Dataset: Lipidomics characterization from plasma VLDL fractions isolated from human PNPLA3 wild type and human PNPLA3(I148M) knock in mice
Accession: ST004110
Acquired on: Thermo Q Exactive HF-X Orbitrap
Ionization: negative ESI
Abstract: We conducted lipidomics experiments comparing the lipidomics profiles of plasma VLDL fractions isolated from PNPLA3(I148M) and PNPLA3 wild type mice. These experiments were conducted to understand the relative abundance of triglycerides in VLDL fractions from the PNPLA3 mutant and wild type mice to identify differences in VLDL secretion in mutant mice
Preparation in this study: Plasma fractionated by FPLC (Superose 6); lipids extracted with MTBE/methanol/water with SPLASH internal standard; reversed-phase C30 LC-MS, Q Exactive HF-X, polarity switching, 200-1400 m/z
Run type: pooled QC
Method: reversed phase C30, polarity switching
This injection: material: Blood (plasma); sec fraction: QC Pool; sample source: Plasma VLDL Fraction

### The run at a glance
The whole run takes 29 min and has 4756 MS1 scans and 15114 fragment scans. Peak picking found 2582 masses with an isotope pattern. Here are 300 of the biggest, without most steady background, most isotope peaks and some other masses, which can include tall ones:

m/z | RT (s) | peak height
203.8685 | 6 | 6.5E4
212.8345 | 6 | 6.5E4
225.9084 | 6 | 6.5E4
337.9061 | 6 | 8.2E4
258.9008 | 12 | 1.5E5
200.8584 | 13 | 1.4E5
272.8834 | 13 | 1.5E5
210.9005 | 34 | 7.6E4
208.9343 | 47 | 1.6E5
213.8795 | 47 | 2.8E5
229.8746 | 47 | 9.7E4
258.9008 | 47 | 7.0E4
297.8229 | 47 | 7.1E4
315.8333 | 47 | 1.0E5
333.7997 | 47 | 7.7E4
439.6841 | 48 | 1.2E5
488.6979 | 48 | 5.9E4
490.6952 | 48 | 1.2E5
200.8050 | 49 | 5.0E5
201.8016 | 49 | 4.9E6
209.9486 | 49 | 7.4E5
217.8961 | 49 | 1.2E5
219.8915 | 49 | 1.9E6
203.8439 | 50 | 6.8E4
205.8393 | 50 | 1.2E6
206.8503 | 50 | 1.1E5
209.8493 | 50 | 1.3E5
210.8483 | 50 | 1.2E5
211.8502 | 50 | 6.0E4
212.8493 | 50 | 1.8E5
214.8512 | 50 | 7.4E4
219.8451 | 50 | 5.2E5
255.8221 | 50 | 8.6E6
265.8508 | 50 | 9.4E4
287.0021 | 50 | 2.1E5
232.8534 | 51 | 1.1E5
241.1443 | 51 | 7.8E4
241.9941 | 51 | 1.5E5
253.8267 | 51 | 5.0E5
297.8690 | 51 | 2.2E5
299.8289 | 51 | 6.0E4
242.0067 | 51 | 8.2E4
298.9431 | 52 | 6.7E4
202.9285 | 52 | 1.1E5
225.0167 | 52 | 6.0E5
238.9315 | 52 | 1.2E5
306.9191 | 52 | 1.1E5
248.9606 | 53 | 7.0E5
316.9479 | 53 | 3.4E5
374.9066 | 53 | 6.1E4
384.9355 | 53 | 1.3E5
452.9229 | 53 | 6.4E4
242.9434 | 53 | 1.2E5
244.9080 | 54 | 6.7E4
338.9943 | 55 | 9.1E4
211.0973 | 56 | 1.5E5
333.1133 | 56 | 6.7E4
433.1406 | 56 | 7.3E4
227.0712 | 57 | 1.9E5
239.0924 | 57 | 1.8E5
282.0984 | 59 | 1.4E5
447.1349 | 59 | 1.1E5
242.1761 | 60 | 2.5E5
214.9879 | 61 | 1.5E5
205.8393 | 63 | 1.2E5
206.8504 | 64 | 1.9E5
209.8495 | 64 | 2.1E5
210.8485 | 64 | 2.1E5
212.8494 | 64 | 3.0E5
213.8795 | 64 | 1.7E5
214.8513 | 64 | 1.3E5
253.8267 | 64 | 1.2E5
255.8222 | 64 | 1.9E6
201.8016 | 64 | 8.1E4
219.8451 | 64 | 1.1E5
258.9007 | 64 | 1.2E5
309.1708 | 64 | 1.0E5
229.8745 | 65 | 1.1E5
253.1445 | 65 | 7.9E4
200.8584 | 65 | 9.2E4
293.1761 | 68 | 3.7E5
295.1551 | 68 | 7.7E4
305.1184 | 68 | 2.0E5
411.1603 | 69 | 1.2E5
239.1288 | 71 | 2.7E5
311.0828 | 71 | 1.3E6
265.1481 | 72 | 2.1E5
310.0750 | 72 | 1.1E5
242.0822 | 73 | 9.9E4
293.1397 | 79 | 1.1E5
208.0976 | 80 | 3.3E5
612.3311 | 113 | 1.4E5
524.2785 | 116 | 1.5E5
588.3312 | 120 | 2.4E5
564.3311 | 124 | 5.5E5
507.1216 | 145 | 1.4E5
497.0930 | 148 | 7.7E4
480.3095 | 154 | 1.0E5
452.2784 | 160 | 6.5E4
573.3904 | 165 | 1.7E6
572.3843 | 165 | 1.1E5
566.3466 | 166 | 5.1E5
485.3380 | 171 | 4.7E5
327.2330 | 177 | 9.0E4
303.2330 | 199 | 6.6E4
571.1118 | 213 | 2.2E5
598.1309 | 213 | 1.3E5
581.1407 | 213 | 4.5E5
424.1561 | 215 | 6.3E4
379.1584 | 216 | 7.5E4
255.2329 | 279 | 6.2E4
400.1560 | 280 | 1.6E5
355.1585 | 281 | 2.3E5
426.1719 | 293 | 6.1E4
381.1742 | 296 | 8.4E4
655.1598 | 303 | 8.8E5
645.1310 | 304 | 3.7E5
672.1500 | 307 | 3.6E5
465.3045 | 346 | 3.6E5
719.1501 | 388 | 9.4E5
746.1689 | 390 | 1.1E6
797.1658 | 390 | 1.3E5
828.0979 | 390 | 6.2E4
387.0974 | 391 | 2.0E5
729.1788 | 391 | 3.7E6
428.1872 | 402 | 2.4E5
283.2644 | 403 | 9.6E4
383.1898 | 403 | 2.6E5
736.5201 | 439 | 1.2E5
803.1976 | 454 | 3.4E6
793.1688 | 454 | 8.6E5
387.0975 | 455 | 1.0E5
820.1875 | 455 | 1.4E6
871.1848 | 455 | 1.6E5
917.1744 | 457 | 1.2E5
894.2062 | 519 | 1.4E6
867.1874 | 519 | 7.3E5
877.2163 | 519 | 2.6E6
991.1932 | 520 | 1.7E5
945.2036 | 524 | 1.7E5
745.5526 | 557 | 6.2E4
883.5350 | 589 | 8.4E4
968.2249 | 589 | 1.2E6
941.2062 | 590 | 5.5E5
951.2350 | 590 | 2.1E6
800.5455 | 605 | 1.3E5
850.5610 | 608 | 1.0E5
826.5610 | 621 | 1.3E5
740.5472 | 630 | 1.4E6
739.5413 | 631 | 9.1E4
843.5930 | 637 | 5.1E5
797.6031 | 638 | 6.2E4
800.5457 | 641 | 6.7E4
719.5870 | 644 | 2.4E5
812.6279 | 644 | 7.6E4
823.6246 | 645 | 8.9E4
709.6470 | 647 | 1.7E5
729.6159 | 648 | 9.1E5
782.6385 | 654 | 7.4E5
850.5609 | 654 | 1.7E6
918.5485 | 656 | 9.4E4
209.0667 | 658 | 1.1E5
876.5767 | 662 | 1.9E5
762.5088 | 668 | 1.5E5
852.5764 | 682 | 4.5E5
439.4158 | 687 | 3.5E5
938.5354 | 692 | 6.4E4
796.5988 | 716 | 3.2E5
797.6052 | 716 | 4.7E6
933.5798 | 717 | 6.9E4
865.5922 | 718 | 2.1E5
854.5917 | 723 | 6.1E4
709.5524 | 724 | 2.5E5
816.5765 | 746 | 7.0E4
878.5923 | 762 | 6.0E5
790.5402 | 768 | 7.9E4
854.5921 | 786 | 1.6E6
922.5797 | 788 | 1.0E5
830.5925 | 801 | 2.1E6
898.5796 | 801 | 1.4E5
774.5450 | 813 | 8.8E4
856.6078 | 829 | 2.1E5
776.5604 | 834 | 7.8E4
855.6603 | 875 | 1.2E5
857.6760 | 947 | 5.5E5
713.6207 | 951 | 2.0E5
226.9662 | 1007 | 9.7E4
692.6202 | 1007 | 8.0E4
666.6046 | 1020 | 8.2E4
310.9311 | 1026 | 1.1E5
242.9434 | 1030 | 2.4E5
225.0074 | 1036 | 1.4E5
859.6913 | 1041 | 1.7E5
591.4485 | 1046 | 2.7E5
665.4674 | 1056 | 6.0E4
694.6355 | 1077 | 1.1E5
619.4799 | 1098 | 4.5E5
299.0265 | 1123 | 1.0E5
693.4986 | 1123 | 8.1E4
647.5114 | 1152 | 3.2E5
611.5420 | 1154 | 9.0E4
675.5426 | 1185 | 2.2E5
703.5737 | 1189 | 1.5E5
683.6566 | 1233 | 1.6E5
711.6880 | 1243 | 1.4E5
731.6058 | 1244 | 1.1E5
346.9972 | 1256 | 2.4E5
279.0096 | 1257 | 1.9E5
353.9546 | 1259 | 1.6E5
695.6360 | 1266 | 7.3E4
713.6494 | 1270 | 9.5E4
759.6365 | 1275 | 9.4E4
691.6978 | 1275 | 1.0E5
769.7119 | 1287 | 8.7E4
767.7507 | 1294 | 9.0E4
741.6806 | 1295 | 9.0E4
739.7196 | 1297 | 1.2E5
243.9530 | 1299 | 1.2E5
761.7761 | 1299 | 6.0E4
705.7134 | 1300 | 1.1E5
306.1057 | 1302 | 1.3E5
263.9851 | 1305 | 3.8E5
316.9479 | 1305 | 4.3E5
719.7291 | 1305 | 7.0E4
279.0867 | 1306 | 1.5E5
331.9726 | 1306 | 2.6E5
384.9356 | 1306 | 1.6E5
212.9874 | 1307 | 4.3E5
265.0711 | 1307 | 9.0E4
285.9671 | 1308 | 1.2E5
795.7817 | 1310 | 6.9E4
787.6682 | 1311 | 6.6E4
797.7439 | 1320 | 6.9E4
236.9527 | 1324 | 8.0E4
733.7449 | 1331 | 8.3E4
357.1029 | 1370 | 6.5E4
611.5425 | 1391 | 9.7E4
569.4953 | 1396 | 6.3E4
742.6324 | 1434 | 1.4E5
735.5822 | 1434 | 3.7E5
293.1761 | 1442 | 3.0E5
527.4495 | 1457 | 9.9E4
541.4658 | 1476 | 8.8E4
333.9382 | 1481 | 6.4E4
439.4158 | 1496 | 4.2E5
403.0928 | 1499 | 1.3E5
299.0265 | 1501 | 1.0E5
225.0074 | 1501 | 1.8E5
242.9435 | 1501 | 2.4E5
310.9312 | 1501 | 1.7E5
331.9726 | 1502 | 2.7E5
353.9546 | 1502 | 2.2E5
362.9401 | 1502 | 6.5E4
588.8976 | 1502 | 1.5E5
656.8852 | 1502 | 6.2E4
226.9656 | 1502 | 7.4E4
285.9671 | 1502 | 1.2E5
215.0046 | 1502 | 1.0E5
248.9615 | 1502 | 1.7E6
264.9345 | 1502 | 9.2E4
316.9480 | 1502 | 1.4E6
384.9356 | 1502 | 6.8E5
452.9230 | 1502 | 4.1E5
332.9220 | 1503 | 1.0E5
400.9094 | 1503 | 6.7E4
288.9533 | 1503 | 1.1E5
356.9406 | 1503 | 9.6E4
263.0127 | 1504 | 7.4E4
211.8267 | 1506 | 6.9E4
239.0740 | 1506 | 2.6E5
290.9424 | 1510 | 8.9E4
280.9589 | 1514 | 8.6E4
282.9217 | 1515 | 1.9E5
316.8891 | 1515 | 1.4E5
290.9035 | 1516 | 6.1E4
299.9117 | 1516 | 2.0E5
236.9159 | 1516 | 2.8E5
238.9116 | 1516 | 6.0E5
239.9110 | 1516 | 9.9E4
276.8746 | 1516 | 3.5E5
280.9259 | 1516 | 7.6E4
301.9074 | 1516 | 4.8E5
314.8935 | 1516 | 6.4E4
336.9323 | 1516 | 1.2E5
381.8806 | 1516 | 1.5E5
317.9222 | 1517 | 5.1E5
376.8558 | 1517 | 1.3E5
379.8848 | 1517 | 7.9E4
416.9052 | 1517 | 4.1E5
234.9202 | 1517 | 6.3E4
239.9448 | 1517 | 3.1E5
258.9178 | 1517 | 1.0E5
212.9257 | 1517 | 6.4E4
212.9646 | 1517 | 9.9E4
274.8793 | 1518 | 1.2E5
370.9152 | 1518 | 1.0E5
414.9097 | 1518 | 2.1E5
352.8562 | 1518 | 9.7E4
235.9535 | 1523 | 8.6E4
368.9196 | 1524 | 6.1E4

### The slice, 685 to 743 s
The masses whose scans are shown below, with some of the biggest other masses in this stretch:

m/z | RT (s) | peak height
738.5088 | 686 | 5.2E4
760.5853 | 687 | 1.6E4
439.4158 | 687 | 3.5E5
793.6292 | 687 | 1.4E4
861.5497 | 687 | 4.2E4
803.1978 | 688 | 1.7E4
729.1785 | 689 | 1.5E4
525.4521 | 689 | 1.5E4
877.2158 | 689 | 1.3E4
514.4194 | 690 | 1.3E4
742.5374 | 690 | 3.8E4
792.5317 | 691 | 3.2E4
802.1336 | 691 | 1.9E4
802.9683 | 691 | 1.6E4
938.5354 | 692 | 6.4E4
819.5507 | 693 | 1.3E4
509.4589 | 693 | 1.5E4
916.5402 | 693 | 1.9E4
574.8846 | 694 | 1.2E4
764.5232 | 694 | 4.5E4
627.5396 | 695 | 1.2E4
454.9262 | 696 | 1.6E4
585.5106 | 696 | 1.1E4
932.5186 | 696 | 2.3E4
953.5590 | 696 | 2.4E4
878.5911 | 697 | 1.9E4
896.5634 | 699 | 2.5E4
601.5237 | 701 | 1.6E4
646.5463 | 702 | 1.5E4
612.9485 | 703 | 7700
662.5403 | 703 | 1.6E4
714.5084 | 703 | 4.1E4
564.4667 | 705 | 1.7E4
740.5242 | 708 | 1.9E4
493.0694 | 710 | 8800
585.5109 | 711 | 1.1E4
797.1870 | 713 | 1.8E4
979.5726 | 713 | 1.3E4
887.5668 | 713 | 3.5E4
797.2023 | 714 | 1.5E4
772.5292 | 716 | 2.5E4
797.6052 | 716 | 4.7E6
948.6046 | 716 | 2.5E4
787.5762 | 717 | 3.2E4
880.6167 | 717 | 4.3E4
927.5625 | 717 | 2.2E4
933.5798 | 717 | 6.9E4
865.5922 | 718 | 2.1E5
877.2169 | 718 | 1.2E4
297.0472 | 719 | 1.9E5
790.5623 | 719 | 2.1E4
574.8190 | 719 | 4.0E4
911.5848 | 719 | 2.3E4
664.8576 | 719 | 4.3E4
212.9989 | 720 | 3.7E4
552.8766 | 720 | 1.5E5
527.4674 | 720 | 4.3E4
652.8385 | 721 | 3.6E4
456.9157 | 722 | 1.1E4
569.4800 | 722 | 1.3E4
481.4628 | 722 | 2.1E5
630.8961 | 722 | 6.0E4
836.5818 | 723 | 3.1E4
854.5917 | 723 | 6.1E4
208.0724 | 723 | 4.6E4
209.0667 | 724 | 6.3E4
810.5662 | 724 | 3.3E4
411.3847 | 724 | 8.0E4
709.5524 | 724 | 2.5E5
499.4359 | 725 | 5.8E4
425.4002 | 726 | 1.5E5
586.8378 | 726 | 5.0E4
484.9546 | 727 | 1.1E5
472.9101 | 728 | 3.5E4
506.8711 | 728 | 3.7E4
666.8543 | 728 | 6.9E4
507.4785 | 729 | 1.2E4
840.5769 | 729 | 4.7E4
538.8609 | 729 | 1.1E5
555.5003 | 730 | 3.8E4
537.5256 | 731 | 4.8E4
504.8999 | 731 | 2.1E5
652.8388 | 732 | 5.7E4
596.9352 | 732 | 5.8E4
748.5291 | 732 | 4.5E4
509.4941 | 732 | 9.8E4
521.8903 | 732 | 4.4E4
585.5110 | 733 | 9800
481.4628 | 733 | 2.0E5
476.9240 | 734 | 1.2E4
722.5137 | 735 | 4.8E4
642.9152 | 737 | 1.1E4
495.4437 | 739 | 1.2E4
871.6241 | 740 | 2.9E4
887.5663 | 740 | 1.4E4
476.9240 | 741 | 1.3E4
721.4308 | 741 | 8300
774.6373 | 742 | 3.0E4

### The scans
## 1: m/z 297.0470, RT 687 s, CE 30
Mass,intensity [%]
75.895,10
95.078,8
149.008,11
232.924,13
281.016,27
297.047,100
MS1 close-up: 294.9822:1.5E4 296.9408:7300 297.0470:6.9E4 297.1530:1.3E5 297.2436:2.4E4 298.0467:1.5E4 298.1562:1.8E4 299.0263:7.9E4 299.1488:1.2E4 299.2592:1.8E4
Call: Likely metal adduct ion. Confidence 0.53. The spectrum may be mixed.

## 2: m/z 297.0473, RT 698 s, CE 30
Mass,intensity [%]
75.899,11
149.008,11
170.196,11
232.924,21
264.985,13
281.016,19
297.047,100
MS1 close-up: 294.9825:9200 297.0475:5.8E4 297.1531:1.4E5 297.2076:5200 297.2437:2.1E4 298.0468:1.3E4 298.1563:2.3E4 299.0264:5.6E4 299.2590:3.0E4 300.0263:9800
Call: Likely metal adduct ion. Confidence 0.53. The spectrum may be mixed.

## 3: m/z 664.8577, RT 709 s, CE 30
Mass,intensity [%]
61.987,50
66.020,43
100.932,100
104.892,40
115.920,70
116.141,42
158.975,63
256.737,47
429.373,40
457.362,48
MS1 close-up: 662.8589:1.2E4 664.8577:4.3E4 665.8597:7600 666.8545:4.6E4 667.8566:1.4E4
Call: Likely inorganic or metal-containing ion. Confidence 0.65.

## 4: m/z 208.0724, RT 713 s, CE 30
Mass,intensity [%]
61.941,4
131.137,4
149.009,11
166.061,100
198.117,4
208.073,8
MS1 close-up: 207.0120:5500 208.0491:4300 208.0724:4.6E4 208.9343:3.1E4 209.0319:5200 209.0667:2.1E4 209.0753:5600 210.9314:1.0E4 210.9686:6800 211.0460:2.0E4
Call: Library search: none. Candidate ion formulas, none certain: C9H10N3O3- 0.17. Precursor loses C2H2O to 166.061.

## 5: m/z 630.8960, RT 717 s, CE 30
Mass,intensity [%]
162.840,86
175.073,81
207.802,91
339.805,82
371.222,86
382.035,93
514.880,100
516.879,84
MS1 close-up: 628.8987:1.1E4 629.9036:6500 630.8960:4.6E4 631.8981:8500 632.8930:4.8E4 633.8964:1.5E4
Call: Likely inorganic or metal-containing ion. Confidence 0.65.

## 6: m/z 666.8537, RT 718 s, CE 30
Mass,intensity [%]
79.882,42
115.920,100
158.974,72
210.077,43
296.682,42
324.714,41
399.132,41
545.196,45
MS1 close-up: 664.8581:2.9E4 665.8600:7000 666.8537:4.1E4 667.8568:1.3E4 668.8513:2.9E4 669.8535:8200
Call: Likely inorganic or metal-containing ion. Confidence 0.65.

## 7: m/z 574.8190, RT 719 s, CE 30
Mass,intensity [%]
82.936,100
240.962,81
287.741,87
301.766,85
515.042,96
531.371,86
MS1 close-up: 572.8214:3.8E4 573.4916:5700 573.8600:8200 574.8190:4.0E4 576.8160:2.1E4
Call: Likely inorganic or metal-containing ion. Confidence 0.65.

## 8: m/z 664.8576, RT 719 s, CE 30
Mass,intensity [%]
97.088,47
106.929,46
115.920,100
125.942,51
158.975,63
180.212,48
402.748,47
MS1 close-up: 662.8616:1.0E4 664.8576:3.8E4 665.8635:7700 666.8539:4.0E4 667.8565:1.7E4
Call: Likely inorganic or metal-containing ion. Confidence 0.65.

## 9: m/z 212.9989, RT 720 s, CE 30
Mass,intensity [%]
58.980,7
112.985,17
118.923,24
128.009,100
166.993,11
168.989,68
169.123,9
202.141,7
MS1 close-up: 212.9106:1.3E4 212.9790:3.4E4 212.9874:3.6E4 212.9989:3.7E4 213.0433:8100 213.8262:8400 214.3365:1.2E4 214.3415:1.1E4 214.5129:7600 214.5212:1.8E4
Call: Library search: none. Formula: undetermined. The spectrum may be mixed.

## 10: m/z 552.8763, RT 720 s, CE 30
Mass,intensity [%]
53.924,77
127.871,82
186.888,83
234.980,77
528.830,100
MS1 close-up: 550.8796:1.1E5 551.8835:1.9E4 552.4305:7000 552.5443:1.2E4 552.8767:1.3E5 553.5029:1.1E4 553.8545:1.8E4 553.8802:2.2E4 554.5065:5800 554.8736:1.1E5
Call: Likely inorganic or metal-containing ion. Confidence 0.65.

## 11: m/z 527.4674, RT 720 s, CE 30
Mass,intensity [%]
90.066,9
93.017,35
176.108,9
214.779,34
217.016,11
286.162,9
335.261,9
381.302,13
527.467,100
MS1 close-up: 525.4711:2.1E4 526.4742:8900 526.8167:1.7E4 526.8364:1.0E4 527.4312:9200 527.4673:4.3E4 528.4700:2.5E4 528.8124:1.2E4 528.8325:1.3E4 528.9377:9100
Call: Best ion formula, uncertain: C32H63O5-. This ion alone may not settle the call.

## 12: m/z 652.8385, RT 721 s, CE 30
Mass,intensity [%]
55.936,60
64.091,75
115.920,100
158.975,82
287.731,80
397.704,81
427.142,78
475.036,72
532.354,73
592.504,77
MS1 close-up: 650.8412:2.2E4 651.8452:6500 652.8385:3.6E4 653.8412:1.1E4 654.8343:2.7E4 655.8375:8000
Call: Likely inorganic or metal-containing ion. Confidence 0.65.

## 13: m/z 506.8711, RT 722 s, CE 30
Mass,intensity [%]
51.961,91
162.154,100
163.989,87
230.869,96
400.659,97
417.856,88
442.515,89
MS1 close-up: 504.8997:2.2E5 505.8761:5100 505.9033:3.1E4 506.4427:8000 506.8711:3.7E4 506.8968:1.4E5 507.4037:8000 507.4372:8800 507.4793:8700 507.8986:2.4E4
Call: Likely inorganic or metal-containing ion. Confidence 0.65. The spectrum may be mixed.

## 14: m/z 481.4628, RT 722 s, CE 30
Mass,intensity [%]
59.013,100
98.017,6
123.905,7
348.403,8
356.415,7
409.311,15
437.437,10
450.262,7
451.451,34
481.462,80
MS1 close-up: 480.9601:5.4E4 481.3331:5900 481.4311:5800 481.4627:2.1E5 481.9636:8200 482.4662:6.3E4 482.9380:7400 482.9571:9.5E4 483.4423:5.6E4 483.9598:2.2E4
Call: The ion is C31H61O3-.

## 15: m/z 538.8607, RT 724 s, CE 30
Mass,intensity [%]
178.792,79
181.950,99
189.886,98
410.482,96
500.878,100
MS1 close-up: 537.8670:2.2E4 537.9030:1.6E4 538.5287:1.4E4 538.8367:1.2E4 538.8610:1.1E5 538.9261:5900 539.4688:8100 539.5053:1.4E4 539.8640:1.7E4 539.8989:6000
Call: Likely inorganic or metal-containing ion. Confidence 0.65.

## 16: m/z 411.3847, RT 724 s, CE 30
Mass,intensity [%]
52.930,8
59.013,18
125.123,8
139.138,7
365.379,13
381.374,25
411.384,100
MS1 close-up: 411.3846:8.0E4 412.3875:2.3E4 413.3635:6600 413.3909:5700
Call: The ion is C26H51O3-.

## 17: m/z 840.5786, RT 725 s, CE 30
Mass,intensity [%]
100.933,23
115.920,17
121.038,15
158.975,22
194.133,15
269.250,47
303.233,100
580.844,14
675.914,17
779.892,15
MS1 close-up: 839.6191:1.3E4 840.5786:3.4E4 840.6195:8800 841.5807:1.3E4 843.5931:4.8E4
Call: Best ion formula, uncertain: C46H83NO10P-. A better scan would help confirm this.

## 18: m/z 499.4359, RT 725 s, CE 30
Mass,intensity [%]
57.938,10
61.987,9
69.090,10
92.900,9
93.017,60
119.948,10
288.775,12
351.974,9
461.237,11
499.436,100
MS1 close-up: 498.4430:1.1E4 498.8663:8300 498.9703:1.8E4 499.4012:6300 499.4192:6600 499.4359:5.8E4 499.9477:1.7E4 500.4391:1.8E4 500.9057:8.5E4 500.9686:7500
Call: Best ion formula, uncertain: C30H59O5-. This ion alone may not settle the call.

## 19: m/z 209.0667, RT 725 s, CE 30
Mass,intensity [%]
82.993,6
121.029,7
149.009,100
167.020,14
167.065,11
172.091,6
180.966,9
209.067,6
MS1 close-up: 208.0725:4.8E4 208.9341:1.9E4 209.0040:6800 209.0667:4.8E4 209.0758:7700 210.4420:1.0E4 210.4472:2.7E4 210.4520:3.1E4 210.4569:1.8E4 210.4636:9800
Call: Assigned product ions: 167.020 C4H7O7-, 149.009 C4H5O6-. Best ion formula, uncertain: C7H13O7-. Confidence 0.69.

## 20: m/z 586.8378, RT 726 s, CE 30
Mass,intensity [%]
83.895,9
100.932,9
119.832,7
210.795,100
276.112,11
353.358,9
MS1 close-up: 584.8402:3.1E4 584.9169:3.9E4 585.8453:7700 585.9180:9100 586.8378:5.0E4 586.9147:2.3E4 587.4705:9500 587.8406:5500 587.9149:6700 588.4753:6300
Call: Likely inorganic or metal-containing ion. Confidence 0.65.

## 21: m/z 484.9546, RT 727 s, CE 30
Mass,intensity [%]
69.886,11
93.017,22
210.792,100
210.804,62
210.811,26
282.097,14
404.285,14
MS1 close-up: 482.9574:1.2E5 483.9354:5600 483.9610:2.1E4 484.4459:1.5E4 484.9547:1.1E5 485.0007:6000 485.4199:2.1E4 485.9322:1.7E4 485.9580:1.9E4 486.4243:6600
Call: Likely inorganic or metal-containing ion. Confidence 0.65.

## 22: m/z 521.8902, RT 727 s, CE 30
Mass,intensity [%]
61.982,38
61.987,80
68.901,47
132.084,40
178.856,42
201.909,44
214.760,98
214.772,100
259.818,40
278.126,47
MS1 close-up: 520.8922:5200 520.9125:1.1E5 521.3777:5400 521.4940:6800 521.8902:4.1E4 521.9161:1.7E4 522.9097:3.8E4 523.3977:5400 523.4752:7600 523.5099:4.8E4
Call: Likely inorganic or metal-containing ion. Confidence 0.65.

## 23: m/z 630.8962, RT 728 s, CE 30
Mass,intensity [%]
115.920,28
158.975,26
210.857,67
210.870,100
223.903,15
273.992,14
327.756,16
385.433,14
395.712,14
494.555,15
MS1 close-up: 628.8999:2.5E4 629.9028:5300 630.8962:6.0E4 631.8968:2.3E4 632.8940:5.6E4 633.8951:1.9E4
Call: Likely inorganic or metal-containing ion. Confidence 0.65.

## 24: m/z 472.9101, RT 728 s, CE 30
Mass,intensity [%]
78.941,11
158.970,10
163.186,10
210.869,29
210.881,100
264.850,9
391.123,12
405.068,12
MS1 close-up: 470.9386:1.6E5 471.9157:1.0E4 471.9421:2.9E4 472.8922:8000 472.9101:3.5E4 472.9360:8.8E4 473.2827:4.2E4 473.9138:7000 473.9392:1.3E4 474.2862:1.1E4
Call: Likely inorganic or metal-containing ion. Confidence 0.65. The spectrum may be mixed.

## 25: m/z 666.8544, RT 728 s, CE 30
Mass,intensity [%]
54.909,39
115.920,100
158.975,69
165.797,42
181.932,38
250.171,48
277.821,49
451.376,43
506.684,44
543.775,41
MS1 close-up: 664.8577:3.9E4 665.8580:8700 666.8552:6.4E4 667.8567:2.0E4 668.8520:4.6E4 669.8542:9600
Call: Likely inorganic or metal-containing ion. Confidence 0.65.

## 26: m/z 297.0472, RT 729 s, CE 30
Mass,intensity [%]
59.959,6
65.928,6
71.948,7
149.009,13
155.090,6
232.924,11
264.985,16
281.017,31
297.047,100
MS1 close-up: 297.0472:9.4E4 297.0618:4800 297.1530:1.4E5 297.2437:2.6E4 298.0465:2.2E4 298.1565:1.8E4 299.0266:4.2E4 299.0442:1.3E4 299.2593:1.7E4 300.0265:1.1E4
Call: Likely inorganic or metal-containing ion. A better scan would help confirm this. Confidence 0.77. The spectrum may be mixed.

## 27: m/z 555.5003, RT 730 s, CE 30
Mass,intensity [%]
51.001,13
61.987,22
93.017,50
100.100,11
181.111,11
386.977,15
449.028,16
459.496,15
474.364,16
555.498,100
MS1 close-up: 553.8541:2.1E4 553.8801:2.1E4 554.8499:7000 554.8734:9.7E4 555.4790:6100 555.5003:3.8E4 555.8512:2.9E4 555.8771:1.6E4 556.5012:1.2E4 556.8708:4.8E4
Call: Best ion formula, uncertain: C34H67O5-. This ion alone may not settle the call. Some main peaks are unassigned, so the spectrum may be mixed. The spectrum may be mixed.

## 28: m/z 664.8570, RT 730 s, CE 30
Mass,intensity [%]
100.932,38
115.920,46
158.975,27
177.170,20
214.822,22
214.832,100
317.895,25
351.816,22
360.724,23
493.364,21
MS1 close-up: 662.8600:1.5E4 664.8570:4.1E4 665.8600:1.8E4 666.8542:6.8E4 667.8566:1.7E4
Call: Likely inorganic or metal-containing ion. Confidence 0.65.

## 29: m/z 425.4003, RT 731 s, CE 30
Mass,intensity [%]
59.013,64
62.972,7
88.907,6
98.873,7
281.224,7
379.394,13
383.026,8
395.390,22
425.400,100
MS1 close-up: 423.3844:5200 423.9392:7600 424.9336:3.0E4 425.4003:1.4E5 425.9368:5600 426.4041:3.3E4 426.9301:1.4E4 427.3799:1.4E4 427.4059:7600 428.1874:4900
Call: The ion is C27H53O3-. Confidence 1.00. Likely class: Fatty Acyls.

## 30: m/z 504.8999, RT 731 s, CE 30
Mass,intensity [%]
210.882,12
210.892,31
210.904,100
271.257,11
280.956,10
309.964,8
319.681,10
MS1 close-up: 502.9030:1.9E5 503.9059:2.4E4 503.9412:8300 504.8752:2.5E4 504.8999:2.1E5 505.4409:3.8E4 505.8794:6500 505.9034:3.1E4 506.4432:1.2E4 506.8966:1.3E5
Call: Likely inorganic or metal-containing ion. Confidence 0.65.

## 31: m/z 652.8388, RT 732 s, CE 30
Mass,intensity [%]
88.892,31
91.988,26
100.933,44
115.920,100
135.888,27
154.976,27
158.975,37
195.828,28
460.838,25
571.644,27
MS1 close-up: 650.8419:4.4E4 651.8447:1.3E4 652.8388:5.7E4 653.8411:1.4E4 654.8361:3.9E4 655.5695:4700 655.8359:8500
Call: Likely inorganic or metal-containing ion. Confidence 0.65.

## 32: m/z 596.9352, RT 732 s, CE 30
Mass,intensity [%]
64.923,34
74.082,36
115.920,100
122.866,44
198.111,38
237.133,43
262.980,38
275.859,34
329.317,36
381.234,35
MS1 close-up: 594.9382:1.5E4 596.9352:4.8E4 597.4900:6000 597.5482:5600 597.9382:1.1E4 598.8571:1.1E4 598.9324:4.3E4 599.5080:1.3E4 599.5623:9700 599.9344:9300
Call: Likely inorganic or metal-containing ion. Confidence 0.65.

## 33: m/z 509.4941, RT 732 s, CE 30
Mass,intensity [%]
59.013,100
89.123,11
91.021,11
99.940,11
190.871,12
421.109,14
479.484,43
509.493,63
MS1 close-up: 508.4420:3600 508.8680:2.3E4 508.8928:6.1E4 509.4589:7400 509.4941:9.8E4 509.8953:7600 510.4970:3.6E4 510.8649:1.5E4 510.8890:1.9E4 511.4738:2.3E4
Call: Best ion formula, uncertain: C33H65O3-.

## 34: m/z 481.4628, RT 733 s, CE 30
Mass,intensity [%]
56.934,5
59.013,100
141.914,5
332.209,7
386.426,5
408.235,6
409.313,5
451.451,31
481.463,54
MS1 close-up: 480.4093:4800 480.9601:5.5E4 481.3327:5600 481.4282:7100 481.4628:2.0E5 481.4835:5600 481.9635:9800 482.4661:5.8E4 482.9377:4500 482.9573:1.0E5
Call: Assigned product ions: 451.451 C30H59O2-, 59.013 C2H3O2-. The ion is C31H61O3-. Confidence 0.99. Likely class: Fatty Acyls.

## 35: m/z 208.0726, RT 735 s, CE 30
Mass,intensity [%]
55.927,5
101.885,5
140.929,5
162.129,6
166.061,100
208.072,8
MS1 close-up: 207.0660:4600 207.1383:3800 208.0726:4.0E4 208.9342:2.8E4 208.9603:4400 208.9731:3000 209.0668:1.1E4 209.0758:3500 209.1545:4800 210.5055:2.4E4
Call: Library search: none. Candidate ion formulas, none certain: C9H10N3O3- 0.41. Precursor loses C2H2O to 166.061.

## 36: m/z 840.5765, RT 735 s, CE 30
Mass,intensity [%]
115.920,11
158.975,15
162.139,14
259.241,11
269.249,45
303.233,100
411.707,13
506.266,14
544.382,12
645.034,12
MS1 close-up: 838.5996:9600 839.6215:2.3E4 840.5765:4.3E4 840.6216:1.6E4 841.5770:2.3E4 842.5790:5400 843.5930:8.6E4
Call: Assigned ions: 303.233 C20H31O2-, 269.249 C17H33O2-. Best ion formula, uncertain: C46H83NO10P-.

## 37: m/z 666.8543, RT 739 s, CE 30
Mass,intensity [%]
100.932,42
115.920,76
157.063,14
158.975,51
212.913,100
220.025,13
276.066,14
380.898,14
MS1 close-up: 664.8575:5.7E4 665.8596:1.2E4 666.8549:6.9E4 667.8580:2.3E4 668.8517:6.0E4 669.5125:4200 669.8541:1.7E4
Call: Likely inorganic or metal-containing ion. Confidence 0.65.

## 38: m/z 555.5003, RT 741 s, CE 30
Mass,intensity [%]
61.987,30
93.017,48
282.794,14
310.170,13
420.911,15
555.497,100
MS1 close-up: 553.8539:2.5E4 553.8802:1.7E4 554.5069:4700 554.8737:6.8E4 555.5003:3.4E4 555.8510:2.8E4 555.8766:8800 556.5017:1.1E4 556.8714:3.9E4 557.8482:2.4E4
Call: Best ion formula, uncertain: C34H67O5-. This ion alone may not settle the call. Some main peaks are unassigned, so the spectrum may be mixed. The spectrum may be mixed.

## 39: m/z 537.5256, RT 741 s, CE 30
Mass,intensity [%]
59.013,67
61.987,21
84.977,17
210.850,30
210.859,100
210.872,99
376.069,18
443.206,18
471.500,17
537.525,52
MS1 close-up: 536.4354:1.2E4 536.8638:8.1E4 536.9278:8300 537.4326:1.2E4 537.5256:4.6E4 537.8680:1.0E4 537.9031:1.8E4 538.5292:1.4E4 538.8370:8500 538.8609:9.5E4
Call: Likely inorganic or metal-containing ion. Confidence 0.65.

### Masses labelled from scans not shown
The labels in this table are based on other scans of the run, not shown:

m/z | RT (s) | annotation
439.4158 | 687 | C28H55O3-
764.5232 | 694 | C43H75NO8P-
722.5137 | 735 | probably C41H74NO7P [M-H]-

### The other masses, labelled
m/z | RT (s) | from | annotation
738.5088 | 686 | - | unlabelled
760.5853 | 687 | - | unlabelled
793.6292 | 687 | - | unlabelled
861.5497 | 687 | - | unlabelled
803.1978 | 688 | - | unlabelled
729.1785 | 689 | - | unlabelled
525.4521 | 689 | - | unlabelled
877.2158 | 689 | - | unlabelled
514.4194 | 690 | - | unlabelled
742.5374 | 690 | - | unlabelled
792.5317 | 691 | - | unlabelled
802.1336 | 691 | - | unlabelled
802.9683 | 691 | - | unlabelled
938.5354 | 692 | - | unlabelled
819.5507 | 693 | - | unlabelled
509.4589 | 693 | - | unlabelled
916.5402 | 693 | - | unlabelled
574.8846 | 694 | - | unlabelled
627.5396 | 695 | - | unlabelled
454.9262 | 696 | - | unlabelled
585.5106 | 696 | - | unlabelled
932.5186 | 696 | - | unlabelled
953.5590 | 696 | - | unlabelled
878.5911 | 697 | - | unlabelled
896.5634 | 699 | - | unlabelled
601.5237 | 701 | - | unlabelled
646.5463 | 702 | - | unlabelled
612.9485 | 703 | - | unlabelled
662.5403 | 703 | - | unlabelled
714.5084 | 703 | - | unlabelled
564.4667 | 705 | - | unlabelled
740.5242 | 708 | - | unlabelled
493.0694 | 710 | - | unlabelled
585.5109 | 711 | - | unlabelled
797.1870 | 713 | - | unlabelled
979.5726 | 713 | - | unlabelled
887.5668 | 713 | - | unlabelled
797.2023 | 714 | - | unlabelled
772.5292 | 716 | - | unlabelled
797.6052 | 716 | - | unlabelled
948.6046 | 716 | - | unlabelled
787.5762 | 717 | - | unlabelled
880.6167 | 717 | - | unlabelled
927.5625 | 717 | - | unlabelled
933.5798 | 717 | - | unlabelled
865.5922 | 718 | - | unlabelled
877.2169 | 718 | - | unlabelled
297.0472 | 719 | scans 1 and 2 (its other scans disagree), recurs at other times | probably a metal adduct ion (perhaps background, or a peak's tail)
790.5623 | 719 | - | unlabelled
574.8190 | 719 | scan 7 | probably an inorganic or metal-containing ion
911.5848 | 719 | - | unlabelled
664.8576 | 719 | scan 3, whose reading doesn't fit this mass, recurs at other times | unlabelled (perhaps background, or a peak's tail)
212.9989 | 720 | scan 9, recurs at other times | unlabelled (perhaps background, or a peak's tail)
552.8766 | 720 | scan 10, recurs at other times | probably an inorganic or metal-containing ion (perhaps background, or a peak's tail)
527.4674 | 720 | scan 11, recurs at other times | tentatively C32H63O5- (perhaps background, or a peak's tail)
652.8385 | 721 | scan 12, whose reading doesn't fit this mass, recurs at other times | unlabelled (perhaps background, or a peak's tail)
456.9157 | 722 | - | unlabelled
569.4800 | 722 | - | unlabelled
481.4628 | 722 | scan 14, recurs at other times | probably C31H61O3- (perhaps background, or a peak's tail)
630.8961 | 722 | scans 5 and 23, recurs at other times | probably an inorganic or metal-containing ion (perhaps background, or a peak's tail)
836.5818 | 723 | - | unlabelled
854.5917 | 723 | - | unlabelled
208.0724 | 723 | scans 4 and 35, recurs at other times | unlabelled (perhaps background, or a peak's tail)
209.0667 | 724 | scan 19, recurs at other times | tentatively C7H13O7- (perhaps background, or a peak's tail)
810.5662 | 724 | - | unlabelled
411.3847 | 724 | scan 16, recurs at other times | probably C26H51O3- (perhaps background, or a peak's tail)
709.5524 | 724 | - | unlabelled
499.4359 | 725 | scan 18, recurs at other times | tentatively C30H59O5- (perhaps background, or a peak's tail)
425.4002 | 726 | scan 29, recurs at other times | C27H53O3- (perhaps background, or a peak's tail)
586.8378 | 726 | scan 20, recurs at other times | probably an inorganic or metal-containing ion (perhaps background, or a peak's tail)
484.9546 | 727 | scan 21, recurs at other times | probably an inorganic or metal-containing ion (perhaps background, or a peak's tail)
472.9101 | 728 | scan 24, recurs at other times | probably an inorganic or metal-containing ion (perhaps background, or a peak's tail)
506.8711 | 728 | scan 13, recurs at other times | probably an inorganic or metal-containing ion (perhaps background, or a peak's tail)
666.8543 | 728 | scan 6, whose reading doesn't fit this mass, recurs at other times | unlabelled (perhaps background, or a peak's tail)
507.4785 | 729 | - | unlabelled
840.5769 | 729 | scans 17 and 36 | tentatively C46H83NO10P-
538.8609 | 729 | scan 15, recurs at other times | probably an inorganic or metal-containing ion (perhaps background, or a peak's tail)
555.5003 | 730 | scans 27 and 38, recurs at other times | tentatively C34H67O5- (the spectrum may be mixed) (perhaps background, or a peak's tail)
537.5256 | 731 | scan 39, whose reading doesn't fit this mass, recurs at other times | unlabelled (perhaps background, or a peak's tail)
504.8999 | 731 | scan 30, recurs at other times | probably an inorganic or metal-containing ion (perhaps background, or a peak's tail)
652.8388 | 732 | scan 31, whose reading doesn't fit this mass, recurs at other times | unlabelled (perhaps background, or a peak's tail)
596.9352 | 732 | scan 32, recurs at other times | probably an inorganic or metal-containing ion (perhaps background, or a peak's tail)
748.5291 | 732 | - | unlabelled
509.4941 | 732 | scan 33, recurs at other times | tentatively C33H65O3- (perhaps background, or a peak's tail)
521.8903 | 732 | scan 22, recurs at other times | probably an inorganic or metal-containing ion (perhaps background, or a peak's tail)
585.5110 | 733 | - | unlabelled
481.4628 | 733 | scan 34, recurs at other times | C31H61O3- (perhaps background, or a peak's tail)
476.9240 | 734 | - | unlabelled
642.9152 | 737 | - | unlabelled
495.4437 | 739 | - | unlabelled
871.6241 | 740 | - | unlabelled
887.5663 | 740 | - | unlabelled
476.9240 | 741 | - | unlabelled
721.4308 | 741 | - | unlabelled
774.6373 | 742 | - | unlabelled